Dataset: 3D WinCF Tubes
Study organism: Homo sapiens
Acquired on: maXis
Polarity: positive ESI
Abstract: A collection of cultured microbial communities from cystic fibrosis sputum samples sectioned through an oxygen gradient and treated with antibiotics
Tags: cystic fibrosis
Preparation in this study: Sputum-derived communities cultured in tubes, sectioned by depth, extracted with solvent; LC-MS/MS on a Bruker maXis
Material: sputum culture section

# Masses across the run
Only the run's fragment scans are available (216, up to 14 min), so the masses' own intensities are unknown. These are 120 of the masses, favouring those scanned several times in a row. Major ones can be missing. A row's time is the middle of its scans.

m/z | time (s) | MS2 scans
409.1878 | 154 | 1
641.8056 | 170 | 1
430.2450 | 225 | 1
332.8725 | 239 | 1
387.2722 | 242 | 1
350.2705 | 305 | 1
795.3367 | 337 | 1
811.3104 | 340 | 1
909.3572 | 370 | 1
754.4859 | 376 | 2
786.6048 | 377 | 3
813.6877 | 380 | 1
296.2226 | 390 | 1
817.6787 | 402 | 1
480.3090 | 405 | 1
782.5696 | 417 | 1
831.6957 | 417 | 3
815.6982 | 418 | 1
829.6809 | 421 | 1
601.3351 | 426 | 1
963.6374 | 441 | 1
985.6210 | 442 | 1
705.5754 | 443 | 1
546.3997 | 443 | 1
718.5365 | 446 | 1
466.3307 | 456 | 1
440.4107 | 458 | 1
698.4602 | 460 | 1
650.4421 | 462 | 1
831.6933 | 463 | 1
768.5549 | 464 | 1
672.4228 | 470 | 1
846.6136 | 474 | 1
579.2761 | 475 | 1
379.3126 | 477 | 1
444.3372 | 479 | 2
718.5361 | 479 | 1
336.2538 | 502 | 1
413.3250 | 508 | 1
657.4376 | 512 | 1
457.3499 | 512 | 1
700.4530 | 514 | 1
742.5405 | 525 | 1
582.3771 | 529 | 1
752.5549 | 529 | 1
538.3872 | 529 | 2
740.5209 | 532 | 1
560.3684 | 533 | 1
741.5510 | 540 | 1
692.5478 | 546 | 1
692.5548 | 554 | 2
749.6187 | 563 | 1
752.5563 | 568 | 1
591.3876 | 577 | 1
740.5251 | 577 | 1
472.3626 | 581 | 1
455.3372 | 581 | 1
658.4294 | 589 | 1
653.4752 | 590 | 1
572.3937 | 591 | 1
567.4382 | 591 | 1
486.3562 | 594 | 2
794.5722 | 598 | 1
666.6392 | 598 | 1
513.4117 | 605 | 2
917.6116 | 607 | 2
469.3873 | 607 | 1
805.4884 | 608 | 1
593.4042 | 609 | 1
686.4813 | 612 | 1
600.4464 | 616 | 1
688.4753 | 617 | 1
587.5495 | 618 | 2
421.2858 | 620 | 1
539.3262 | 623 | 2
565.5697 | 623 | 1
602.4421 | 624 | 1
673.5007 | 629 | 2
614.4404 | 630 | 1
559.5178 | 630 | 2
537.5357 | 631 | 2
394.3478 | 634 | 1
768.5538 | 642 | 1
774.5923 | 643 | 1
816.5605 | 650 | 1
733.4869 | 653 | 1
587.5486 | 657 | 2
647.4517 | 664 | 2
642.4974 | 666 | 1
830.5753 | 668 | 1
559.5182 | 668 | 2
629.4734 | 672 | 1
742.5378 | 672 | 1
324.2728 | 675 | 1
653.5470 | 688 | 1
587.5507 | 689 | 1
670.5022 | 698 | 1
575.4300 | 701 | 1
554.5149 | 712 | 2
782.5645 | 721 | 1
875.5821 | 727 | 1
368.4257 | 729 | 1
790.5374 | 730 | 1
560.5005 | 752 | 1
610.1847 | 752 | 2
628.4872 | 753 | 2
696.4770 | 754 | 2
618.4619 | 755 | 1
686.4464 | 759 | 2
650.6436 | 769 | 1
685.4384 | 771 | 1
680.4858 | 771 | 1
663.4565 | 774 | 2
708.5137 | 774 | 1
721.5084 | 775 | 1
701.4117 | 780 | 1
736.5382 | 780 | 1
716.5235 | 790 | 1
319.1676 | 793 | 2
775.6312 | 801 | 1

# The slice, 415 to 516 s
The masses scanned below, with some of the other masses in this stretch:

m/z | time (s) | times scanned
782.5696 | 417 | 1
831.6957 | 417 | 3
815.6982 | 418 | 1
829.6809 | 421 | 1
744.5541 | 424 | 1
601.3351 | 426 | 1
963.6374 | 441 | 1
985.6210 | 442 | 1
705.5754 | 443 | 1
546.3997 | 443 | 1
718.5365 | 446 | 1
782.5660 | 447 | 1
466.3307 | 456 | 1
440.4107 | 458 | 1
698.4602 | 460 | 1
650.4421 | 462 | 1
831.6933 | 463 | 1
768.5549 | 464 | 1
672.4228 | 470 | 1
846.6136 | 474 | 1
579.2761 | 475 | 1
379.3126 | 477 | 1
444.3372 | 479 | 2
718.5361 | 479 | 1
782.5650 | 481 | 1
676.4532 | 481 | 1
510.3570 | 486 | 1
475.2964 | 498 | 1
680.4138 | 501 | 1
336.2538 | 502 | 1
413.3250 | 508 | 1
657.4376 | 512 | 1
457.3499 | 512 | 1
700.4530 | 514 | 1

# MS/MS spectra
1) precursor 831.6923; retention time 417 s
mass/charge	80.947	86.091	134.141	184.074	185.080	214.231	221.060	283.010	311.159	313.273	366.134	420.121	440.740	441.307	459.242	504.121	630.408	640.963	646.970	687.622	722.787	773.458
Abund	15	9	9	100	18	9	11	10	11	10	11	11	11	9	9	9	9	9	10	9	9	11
Ion formula probably C47H96N2O7P+.

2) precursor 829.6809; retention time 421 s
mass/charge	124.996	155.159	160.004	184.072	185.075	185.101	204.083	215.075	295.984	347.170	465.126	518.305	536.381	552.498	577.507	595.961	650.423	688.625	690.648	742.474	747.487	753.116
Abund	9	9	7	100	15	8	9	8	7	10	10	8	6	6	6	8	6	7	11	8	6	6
Ion formula probably C47H94N2O7P+. Estimated probability 0.74.

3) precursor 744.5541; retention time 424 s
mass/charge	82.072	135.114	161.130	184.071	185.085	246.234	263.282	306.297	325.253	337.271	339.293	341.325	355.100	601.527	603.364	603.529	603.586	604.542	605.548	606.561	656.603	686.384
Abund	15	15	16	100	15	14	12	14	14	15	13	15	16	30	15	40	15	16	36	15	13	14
Fragment formulas: 605.548 C39H73O4+, 604.542 C35H75NO4P+, 601.527 C36H74O4P+, 337.271 C21H37O3+, 325.253 C23H33O+. Ion formula probably C41H79NO8P+. Estimated probability 0.74. Class: Glycerophospholipids.

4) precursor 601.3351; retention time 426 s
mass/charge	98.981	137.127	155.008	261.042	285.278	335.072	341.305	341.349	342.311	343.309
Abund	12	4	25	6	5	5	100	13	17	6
Assigned ions: 341.305 C21H41O3+, 335.072 C9H20O11P+. Probably LPI 18:0, C27H53O12P, as [M+H]+. Estimated probability 0.73.

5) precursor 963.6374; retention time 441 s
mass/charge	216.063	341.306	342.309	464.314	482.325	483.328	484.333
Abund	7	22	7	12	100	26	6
Ion formula probably C46H97N2O14P2+. A better scan would help confirm this. Estimated probability 0.71.

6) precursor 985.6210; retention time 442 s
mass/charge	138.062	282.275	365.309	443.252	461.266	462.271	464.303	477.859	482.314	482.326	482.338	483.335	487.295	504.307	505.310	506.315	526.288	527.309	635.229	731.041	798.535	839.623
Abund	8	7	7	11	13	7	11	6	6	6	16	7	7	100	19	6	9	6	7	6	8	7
Ion formula probably C46H96N2NaO14P2+. A better scan would help confirm this. Estimated probability 0.69.

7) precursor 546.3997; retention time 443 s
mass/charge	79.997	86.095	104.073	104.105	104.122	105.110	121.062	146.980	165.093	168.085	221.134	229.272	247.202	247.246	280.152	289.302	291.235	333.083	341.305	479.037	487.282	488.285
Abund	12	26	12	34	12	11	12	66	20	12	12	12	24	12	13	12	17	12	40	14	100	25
Ion formula probably C29H56NO8+. This spectrum alone may not be enough to confirm it. Much of the strong signal is not assigned to this ion.

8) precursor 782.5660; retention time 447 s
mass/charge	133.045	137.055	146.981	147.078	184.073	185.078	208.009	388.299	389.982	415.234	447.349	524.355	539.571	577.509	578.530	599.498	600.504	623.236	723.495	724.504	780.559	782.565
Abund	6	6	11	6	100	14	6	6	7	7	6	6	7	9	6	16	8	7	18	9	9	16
Precursor loses C3H9N to 723.495. Peaks explained: 723.495 C41H72O8P+, 539.571 C36H75O2+. Ion C44H81NO8P+, likely [M]+ of C44H81NO8P; structure open. Estimated probability 0.90. Class: Glycerophospholipids.

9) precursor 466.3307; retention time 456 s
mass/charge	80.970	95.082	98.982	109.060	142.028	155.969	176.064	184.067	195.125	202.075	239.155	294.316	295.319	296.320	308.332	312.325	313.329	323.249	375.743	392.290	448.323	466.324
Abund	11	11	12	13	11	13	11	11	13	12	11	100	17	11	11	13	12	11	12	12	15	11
Fragments: 312.325 C20H42NO+, 294.316 C20H40N+, 155.969 CH3NO6P+. Ion formula probably C23H49NO6P+. Estimated probability 0.58. Class: Glycerophospholipids.

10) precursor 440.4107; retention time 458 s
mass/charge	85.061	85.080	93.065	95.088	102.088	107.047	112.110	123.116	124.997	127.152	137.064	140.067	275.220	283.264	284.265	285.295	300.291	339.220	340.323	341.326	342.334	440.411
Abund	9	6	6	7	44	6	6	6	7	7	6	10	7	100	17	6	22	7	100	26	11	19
Composition C27H54NO3+; not identified further. A better scan would help confirm this.

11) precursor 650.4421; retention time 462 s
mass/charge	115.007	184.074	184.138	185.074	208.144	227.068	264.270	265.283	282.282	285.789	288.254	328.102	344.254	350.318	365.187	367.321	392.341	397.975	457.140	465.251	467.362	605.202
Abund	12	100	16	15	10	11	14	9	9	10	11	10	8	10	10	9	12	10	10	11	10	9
Ion formula probably C33H65NO9P+. A better scan would help confirm this. Estimated probability 0.70.

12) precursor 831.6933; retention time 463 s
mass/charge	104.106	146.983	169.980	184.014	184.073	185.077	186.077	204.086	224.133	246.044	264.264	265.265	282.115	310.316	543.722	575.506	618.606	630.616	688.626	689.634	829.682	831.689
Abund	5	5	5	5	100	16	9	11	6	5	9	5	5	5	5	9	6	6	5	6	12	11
Ion formula probably C47H96N2O7P+. Estimated probability 0.74.

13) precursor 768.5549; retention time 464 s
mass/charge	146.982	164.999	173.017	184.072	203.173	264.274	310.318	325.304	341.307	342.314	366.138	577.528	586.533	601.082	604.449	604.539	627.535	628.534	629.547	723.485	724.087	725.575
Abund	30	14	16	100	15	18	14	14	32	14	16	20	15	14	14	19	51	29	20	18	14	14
Precursor loses C2H8NO4P to 627.535. Ion formula probably C43H79NO8P+. Estimated probability 0.82. Class: Glycerophospholipids.

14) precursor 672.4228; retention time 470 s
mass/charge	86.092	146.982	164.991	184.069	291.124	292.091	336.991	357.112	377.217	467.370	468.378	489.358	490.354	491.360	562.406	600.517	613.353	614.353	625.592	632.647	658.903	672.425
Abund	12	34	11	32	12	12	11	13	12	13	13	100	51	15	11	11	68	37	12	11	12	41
A weak lead: PC 25:1;O, C33H64NO9P, [M+Na]+. Estimated probability 0.57.

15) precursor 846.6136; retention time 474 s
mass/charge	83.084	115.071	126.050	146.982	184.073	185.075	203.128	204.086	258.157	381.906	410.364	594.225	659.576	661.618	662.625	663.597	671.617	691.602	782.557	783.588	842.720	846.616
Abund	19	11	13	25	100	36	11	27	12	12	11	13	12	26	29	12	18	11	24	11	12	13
Ion formula probably C46H89NO10P+. A better scan would help confirm this. Estimated probability 0.77.

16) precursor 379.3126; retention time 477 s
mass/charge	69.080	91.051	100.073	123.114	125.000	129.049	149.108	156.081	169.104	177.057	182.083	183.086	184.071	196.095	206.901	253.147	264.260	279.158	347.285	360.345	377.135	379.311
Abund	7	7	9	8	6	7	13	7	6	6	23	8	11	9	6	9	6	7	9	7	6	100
Precursor loses CH4O to 347.285. By mass alone: 156.081 C11H10N+. No formula scored well. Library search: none.

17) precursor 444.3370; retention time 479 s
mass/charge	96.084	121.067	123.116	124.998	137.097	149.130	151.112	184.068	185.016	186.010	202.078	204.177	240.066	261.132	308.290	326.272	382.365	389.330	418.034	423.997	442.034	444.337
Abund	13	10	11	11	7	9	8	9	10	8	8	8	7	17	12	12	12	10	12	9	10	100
By mass alone: 151.112 C10H15O+, 137.097 C9H13O+, 123.116 C9H15+. No formula scored well. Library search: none.

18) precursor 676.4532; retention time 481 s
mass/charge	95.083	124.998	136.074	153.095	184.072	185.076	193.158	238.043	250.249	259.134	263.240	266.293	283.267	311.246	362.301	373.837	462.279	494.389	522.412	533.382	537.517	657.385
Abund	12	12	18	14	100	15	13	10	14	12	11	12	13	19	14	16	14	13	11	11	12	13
Ion formula probably C35H67NO9P+. Estimated probability 0.74.

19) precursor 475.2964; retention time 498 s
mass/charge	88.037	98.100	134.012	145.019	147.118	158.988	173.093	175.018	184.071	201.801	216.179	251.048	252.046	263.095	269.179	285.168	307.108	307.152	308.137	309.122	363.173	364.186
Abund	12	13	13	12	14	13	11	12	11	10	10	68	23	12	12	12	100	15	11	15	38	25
Ion formula probably C28H44O4P+. A better scan would help confirm this.

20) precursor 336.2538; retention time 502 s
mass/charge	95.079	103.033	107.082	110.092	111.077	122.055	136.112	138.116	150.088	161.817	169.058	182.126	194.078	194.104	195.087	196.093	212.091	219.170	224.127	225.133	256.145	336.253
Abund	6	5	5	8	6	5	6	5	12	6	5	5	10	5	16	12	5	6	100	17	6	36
Ion C20H34NO3+, likely [M+H]+ of C20H33NO3; structure open. Estimated probability 0.78.

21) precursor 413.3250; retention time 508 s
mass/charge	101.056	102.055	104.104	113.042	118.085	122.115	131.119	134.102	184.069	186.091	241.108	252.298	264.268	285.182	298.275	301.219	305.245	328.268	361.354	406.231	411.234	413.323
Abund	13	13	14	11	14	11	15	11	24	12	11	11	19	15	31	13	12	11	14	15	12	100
By mass alone: 118.085 C5H12NO2+, 102.055 C4H8NO2+. No formula scored well. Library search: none.

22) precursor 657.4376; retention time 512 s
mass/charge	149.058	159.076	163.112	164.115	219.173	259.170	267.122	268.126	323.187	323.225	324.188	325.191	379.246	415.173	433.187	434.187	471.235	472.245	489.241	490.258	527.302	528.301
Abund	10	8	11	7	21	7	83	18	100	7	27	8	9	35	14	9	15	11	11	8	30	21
Tentatively CC(C)(C)c1cc(CCC(=O)OCC(CO)(CO)COC(=O)CCc2cc(C(C)(C)C)c(O)c(C(C)(C)C)c2)cc(C(C)(C)C)c1O (C39H60O8, [M+H]+). Estimated probability 0.62. Class: Benzene and substituted derivatives.
Chance of each structure for C39H60O8 [M+H]+: CC(C)(C)c1cc(CCC(=O)OCC(CO)(CO)COC(=O)CCc2cc(C(C)(C)C)c(O)c(C(C)(C)C)c2)cc(C(C)(C)C)c1O 0.62; CC(C)(C)c1cc(CCC(=O)OCC(C)(COC(=O)CCc2cc(C(C)(C)C)c(O)c(C(C)(C)C)c2)C(O)O)cc(C(C)(C)C)c1O 0.07; not listed 0.31

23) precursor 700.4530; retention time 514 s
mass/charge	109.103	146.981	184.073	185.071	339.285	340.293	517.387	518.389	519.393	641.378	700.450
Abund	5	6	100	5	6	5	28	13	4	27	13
Precursor loses C3H9N to 641.378. Ion formula probably C35H68NNaO9P+. This ion alone may not settle the call. Estimated probability 0.62.

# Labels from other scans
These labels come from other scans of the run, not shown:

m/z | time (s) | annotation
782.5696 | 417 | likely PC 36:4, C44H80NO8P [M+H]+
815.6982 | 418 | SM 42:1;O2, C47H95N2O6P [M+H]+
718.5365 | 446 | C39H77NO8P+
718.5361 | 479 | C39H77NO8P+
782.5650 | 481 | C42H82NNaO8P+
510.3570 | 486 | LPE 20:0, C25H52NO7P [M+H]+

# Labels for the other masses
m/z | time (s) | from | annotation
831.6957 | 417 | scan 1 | tentatively C47H96N2O7P+
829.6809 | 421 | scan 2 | tentatively C47H94N2O7P+
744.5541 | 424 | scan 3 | tentatively C41H79NO8P+
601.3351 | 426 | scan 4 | likely LPI 18:0, C27H53O12P [M+H]+
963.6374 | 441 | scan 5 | tentatively C46H97N2O14P2+
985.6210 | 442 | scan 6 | tentatively C46H96N2NaO14P2+
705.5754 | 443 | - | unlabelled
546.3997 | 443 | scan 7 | tentatively C29H56NO8+ (the spectrum may be mixed)
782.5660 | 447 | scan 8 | probably C44H81NO8P [M]+
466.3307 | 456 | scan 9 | tentatively C23H49NO6P+
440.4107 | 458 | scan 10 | probably C27H54NO3+
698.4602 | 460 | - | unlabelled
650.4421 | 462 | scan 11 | tentatively C33H65NO9P+
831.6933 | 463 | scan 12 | tentatively C47H96N2O7P+
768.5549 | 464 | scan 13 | tentatively C43H79NO8P+
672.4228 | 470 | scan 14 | tentatively PC 25:1;O, C33H64NO9P [M+Na]+
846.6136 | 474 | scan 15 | tentatively C46H89NO10P+
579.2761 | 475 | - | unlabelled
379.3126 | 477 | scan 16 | unlabelled
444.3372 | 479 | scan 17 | unlabelled
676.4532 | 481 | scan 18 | tentatively C35H67NO9P+
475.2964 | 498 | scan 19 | tentatively C28H44O4P+
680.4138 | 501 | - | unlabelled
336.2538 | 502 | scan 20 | probably C20H33NO3 [M+H]+
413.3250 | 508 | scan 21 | unlabelled
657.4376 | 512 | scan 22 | tentatively CC(C)(C)c1cc(CCC(=O)OCC(CO)(CO)COC(=O)CCc2cc(C(C)(C)C)c(O)c(C(C)(C)C)c2)cc(C(C)(C)C)c1O, C39H60O8 [M+H]+, usually a lab contaminant
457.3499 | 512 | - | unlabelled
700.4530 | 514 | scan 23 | tentatively C35H68NNaO9P+